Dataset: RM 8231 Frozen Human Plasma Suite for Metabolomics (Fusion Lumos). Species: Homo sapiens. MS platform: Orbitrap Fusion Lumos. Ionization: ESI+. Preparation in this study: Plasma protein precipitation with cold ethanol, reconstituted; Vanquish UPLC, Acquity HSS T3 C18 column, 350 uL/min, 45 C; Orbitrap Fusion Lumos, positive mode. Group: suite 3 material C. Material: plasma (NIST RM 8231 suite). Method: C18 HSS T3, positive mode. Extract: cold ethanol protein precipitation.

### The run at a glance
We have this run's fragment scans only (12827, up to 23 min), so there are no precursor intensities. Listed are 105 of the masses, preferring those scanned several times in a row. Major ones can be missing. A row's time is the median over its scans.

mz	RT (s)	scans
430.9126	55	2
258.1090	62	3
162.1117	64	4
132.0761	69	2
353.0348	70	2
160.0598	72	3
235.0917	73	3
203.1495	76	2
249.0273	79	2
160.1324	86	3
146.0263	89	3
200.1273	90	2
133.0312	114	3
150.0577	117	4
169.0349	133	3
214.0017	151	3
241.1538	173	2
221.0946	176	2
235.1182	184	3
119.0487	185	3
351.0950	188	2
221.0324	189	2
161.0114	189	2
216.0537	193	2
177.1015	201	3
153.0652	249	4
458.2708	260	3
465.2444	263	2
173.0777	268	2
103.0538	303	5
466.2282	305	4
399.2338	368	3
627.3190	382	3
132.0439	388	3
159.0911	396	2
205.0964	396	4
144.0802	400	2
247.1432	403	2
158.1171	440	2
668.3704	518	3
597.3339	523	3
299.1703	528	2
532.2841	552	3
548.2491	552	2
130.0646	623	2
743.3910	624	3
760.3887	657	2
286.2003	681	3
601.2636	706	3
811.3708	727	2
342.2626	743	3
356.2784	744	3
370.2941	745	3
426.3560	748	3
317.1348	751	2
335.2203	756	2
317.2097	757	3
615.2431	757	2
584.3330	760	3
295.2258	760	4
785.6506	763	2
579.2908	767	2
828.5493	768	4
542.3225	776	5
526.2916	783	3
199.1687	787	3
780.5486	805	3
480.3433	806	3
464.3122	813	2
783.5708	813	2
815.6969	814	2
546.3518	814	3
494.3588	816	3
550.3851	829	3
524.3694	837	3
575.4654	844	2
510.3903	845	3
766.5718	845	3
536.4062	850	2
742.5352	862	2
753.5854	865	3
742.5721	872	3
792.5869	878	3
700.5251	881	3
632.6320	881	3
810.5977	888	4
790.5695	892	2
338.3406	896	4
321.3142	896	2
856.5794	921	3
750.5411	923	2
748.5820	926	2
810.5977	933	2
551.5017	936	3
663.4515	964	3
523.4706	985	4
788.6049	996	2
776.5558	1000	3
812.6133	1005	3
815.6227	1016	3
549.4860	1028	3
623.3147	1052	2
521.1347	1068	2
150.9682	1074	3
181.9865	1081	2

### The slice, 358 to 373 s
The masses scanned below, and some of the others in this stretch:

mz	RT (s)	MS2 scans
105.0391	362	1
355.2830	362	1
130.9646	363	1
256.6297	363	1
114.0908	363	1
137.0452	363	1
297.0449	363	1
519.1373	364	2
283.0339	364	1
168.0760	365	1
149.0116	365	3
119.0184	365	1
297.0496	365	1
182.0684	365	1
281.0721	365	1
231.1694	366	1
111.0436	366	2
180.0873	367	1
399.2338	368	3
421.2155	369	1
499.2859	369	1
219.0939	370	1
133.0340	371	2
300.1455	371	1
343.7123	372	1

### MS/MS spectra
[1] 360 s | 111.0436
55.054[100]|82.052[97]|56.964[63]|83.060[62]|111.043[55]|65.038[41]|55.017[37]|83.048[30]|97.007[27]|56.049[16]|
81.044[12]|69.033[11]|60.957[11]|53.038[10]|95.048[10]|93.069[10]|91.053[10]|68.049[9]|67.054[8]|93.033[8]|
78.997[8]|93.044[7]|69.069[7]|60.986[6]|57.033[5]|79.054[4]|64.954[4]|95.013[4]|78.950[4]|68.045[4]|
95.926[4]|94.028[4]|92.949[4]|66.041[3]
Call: C6H7O2+; most likely C6H6O2 as [M+H]+. No structure assigned.

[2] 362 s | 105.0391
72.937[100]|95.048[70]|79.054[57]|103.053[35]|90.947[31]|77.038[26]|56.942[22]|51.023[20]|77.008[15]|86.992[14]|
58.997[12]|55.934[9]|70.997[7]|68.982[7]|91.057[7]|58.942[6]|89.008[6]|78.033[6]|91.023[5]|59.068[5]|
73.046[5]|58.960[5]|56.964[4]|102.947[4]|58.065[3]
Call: Precursor loses C2H4 to 77.008, C2H6O to 58.997. Formula: undetermined. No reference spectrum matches.

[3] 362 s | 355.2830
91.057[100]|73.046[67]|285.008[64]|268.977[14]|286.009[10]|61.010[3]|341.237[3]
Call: Reads as siloxane background ion. (p = 0.95)

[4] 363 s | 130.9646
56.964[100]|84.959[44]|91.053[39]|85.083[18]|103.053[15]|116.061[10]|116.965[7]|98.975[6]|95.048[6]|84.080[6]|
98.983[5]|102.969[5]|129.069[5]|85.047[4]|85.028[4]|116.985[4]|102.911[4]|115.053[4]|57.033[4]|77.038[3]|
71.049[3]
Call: Likely calcium adduct ion: CaC2H3O4+. This scan alone may not settle the call. (p = 0.83)

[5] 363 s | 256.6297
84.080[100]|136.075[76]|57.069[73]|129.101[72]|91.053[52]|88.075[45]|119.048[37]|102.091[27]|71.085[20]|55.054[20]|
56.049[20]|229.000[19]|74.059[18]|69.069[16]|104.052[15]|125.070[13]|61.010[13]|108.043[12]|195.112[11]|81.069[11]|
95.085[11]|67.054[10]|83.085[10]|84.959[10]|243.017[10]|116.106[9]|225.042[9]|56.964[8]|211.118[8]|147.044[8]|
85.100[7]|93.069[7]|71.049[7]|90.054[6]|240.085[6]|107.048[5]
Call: Fragments with one fitting formula: 56.049 C3H6N+, 55.054 C4H7+. Formula: undetermined. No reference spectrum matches.

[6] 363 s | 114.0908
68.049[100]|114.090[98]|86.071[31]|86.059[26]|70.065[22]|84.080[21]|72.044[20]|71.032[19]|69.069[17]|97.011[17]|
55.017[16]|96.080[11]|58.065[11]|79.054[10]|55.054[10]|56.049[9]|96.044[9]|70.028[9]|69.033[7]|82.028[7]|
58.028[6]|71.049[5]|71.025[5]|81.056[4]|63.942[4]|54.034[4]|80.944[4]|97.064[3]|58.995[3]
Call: C6H12NO+; most likely C6H11NO as [M+H]+. No structure assigned. (p = 0.72).
Candidates for C6H11NO [M+H]+, with the chance of each:
Caprolactam, OC1=NCCCCC1, p=0.33
2-imino-4-methylpentanal, CC(C)CC(=N)C=O, p=0.05
2-iminohexanal, CCCCC(=N)C=O, p=0.05
not listed, p=0.57
Assigned peaks:
55.017 C3H3O+ loss of C3H9N
55.054 C4H7+ loss of C2H5NO
56.049 C3H6N+ loss of C3H6O
58.028 C2H4NO+ loss of C4H8
58.065 C3H8N+ loss of C3H4O
68.049 C4H6N+ loss of C2H6O
69.033 C4H5O+ loss of C2H7N
69.069 C5H9+ loss of CH3NO
70.028 C3H4NO+ loss of C3H8
70.065 C4H8N+ loss of C2H4O
71.049 C4H7O+ loss of C2H5N
72.044 C3H6NO+ loss of C3H6
79.054 C6H7+ loss of H2O + NH3
84.080 C5H10N+ loss of CH2O
86.059 C4H8NO+ loss of C2H4
96.080 C6H10N+ loss of H2O
114.090 C6H12NO+ precursor

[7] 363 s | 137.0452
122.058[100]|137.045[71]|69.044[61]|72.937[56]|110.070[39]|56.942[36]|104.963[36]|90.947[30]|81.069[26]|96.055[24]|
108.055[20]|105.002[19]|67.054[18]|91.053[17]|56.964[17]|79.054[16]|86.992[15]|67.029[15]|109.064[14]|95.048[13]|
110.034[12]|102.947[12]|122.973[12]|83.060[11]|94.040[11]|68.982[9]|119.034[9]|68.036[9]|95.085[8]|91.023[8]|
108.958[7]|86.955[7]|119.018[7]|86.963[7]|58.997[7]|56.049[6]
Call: C5H5N4O+; most likely C5H4N4O as [M+H]+. No structure assigned. Much of the strong signal is not assigned to this ion.

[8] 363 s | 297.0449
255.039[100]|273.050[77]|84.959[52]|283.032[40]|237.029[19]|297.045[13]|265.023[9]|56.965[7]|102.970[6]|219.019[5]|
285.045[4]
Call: Likely calcium adduct ion: CaC12H17O4S+. (p = 0.51)

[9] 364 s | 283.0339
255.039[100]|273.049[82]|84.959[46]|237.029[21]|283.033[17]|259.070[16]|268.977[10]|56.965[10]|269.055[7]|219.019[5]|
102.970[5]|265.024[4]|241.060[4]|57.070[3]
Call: Likely calcium adduct ion: CaC8H11N4O5+. (p = 0.64)

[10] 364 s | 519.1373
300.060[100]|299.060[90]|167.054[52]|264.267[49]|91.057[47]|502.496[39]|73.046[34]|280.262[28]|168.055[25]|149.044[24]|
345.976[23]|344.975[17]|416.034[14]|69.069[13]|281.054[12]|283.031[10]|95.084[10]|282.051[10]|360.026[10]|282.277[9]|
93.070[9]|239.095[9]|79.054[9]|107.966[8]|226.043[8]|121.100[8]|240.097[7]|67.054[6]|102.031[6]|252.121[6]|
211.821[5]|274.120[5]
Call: Fragments with one fitting formula: 149.044 C5H9O5+, 95.084 C7H11+, 93.070 C7H9+, 79.054 C6H7+, 69.069 C5H9+, 67.054 C5H7+. Formula: undetermined. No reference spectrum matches.

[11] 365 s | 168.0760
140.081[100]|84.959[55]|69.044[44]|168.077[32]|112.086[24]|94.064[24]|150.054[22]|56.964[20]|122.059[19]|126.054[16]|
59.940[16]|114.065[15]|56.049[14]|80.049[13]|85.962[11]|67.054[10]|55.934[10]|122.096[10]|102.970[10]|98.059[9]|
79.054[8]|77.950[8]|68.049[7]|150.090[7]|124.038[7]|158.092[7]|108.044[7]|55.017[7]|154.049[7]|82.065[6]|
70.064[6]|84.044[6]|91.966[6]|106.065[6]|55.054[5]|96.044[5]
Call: Best ion formula, uncertain: C7H10N3O2+. (p = 0.74).
Assigned peaks:
55.017 C3H3O+ loss of C4H7N3O
55.054 C4H7+ loss of C3H3N3O2
56.049 C3H6N+ loss of C4H4N2O2
67.054 C5H7+ loss of C2H3N3O2
68.049 C4H6N+ loss of C3H4N2O2
69.044 C3H5N2+ loss of C4H5NO2
70.064 C4H8N+ loss of C3H2N2O2
79.054 C6H7+ loss of CH3N3O2
80.049 C5H6N+ loss of C2H4N2O2
82.065 C5H8N+ loss of C2H2N2O2
84.044 C4H6NO+ loss of C3H4N2O
94.064 C6H8N+ loss of CH2N2O2
96.044 C5H6NO+ loss of C2H4N2O
98.059 C5H8NO+ loss of C2H2N2O
108.044 C6H6NO+ loss of CH4N2O
112.086 C5H10N3+ loss of C2O2
114.065 C4H8N3O+ loss of C3H2O
124.038 C6H6NO2+ loss of CH4N2
126.054 C6H8NO2+ loss of CH2N2
140.081 C6H10N3O+ loss of CO
168.077 C7H10N3O2+ precursor

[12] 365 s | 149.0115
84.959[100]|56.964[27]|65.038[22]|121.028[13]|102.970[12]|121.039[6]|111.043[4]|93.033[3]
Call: Likely iron adduct ion: FeCH9N4O+. This scan alone may not settle the call. (p = 0.95)

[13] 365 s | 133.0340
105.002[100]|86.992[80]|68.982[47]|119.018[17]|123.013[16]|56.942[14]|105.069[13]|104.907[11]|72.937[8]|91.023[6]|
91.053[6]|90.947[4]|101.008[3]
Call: Likely magnesium adduct ion: MgC3H9O4+. (p = 0.97)

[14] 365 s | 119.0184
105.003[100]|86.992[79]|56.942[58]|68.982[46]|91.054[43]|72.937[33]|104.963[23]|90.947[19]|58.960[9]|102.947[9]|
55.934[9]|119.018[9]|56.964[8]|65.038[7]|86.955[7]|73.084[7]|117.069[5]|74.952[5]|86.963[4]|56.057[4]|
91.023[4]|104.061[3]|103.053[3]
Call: Likely magnesium adduct ion: MgC2H7O4+. (p = 0.87)

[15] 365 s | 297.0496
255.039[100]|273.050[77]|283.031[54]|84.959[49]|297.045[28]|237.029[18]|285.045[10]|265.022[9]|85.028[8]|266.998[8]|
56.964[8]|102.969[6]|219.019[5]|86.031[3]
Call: Precursor loses C2H2O to 255.039, C2H4O2 to 237.029. Fragments with one fitting formula: 85.028 C4H5O2+. Formula: undetermined. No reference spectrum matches.

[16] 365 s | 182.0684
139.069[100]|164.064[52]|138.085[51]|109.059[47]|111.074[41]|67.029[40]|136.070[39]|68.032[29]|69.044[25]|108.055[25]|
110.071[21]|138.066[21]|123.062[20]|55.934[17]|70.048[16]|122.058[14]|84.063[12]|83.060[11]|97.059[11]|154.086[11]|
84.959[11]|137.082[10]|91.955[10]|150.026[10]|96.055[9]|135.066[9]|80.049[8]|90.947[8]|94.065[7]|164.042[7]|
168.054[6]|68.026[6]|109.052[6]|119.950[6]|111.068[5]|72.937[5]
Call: Fragments with one fitting formula: 168.054 C10H6N3+, 138.066 C6H8N3O+, 110.071 C5H8N3+, 108.055 C5H6N3+, 96.055 C4H6N3+, 83.060 C4H7N2+, 80.049 C5H6N+, 69.044 C3H5N2+, 67.029 C3H3N2+. Commonly read as 110.071 (histidine immonium), though other structures fit. Formula: undetermined. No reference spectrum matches.

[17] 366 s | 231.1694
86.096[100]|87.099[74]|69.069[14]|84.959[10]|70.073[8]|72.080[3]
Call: Tentatively H-Ile-Val-OH, CCC(C)C(N)C(=O)NC(C(=O)O)C(C)C or a related isomer (C11H22N2O3, [M+H]+). (p = 0.50). Class: Carboxylic acids and derivatives.
Candidates for C11H22N2O3 [M+H]+, with the chance of each:
H-Ile-Val-OH, CCC(C)C(N)C(=O)NC(C(=O)O)C(C)C, p=0.10
not listed, p=0.90
Assigned peaks:
69.069 C5H9+ loss of C6H14N2O3
86.096 C5H12N+ loss of C6H11NO3

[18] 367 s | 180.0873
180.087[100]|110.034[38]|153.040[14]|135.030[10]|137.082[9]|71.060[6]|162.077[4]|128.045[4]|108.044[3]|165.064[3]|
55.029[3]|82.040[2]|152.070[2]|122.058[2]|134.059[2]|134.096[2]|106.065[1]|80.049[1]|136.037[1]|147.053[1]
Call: C7H10N5O+; most likely C7H9N5O as [M+H]+. No structure assigned. (p = 0.99). Class: Imidazopyrimidines.
Candidates for C7H9N5O [M+H]+, with the chance of each:
CN(C)c1nc2nc[nH]c2c(=O)[nH]1, p=0.50
not listed, p=0.50
Assigned peaks:
55.029 C2H3N2+ loss of C5H7N3O
71.060 C3H7N2+ loss of C4H3N3O
82.040 C3H4N3+ loss of C4H6N2O
110.034 C4H4N3O+ loss of C3H6N2
135.030 C5H3N4O+ loss of C2H7N
137.082 C6H9N4+ loss of HNCO
162.077 C7H8N5+ loss of H2O
180.087 C7H10N5O+ precursor

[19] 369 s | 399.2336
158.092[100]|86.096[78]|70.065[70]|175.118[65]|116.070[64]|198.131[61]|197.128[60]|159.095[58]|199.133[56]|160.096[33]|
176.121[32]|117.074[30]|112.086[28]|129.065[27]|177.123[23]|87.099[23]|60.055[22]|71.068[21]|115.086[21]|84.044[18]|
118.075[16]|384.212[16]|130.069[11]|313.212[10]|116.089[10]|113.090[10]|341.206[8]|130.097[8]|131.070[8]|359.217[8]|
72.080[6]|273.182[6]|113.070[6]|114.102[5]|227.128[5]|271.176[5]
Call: C17H30N6O5, [M+H]+: Pyroglutamylisoleucylarginine or an isomer (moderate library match). CCC(C)C(NC(=O)C1CCC(=O)N1)C(=O)NC(CCCN=C(N)N)C(=O)O. Compound class: Organic Polymers > Polypeptides.
Assigned peaks:
70.065 C4H8N+
72.080 C4H10N+
84.044 C4H6NO+
86.096 C5H12N+
112.086 C5H10N3+
113.070 C5H9N2O+
114.102 C5H12N3+
115.086 C5H11N2O+
116.070 C5H10NO2+
129.065 C5H9N2O2+
130.097 C5H12N3O+
158.092 C6H12N3O2+
175.118 C6H15N4O2+
197.128 C10H17N2O2+

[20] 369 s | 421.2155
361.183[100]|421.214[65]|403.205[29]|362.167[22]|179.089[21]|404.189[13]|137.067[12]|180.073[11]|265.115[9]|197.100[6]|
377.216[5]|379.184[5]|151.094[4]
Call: Comes out with scan 19, and together they fit one molecule, C17H30N6O5, as [M+H]+ there and [M+Na]+ here. That would make the ion C17H30N6NaO5+.
Candidates for C17H30N6O5 [M+Na]+, with the chance of each:
CC(C)CC(NC(=O)C1CCC(=O)N1)C(=O)NC(CCCN=C(N)N)C(=O)O, p=0.18
Pyroglutamylisoleucylarginine, CCC(C)C(NC(=O)C1CCC(=O)N1)C(=O)NC(CCCN=C(N)N)C(=O)O, p=0.07
not listed, p=0.75
Assigned peaks:
137.067 C5H10N2NaO+
151.094 C5H12N4Na+
180.073 C6H11N3NaO2+
197.100 C6H14N4NaO2+
265.115 C11H18N2NaO4+ loss of C6H12N4O
361.183 C16H26N4NaO4+ loss of CH4N2O
362.167 C16H25N3NaO5+ loss of CH5N3
403.205 C17H28N6NaO4+ loss of H2O
404.189 C17H27N5NaO5+ loss of NH3
421.214 C17H30N6NaO5+ precursor

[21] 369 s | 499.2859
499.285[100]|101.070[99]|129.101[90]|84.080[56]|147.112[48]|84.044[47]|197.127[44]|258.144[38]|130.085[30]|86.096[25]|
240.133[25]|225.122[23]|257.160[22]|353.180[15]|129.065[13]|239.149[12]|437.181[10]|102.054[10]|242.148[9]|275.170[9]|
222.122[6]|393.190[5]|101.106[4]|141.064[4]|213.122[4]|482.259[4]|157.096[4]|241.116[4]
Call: Appears at about the same time as scan 17, and together they fit one molecule, C11H22N2O3, as [M+H]+ there and [2M+K]+ here. Without that clue: C22H39N6O7+; most likely C22H38N6O7 as [M+H]+. No structure assigned. (p = 0.95). Class: Polypeptides.
Candidates for C22H38N6O7 [M+H]+, with the chance of each:
CC(C)CC(NC(=O)C1CCC(=O)N1)C(=O)NC(CCC(N)=O)C(=O)NC(CCCCN)C(=O)O (in silico), p=0.09
CCC(C)C(NC(=O)C1CCC(=O)N1)C(=O)NC(CCC(N)=O)C(=O)NC(CCCCN)C(=O)O (in silico), p=0.08
not listed, p=0.83
Assigned peaks:
84.044 C4H6NO+
84.080 C5H10N+
86.096 C5H12N+
101.070 C4H9N2O+
101.106 C5H13N2+
102.054 C4H8NO2+
129.065 C5H9N2O2+
129.101 C6H13N2O+
130.085 C6H12NO2+
141.064 C6H9N2O2+
147.112 C6H15N2O2+
197.127 C10H17N2O2+
213.122 C10H17N2O3+
222.122 C11H16N3O2+
225.122 C11H17N2O3+
239.149 C11H19N4O2+
240.133 C11H18N3O3+
242.148 C11H20N3O3+
257.160 C11H21N4O3+
258.144 C11H20N3O4+
275.170 C11H23N4O4+
353.180 C16H25N4O5+ loss of C6H14N2O2
499.285 C22H39N6O7+ precursor

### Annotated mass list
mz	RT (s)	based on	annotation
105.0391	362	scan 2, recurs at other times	unassigned (perhaps background, or a peak's tail)
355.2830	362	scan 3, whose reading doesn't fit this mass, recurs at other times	unassigned (perhaps background, or a peak's tail)
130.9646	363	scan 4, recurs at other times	probably a calcium adduct ion (perhaps background, or a peak's tail)
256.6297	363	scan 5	unassigned
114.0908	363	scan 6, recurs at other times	probably C6H11NO [M+H]+ (perhaps background, or a peak's tail)
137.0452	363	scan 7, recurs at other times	probably C5H4N4O [M+H]+ (the spectrum may be mixed) (perhaps background, or a peak's tail)
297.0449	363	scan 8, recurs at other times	probably a calcium adduct ion (perhaps background, or a peak's tail)
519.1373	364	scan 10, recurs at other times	unassigned (perhaps background, or a peak's tail)
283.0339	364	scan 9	probably a calcium adduct ion
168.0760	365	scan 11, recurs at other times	tentatively C7H10N3O2+ (perhaps background, or a peak's tail)
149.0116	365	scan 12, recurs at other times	probably an iron adduct ion (perhaps background, or a peak's tail)
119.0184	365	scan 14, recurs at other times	probably a magnesium adduct ion (perhaps background, or a peak's tail)
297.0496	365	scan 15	unassigned
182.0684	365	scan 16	unassigned
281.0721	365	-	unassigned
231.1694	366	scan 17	tentatively H-Ile-Val-OH or an isomer, C11H22N2O3 [M+H]+
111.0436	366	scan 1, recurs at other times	probably C6H6O2 [M+H]+ (perhaps background, or a peak's tail)
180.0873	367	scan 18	probably C7H9N5O [M+H]+
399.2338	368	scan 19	tentatively Pyroglutamylisoleucylarginine or an isomer, C17H30N6O5 [M+H]+
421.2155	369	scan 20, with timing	probably [M+Na]+ of the molecule that gives 399.2338 (tentatively Pyroglutamylisoleucylarginine or an isomer)
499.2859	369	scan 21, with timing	probably C22H38N6O7 [M+H]+, though it may just be [2M+K]+ of the molecule that gives 231.1694 (tentatively H-Ile-Val-OH or an isomer)
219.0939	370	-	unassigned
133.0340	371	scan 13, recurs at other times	probably a magnesium adduct ion (perhaps background, or a peak's tail)
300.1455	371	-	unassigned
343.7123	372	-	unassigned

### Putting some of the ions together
- At 368 s, 2 masses probably come from one molecule, tentatively Pyroglutamylisoleucylarginine or an isomer (C17H30N6O5): 399.2338 [M+H]+ and 421.2155 [M+Na]+.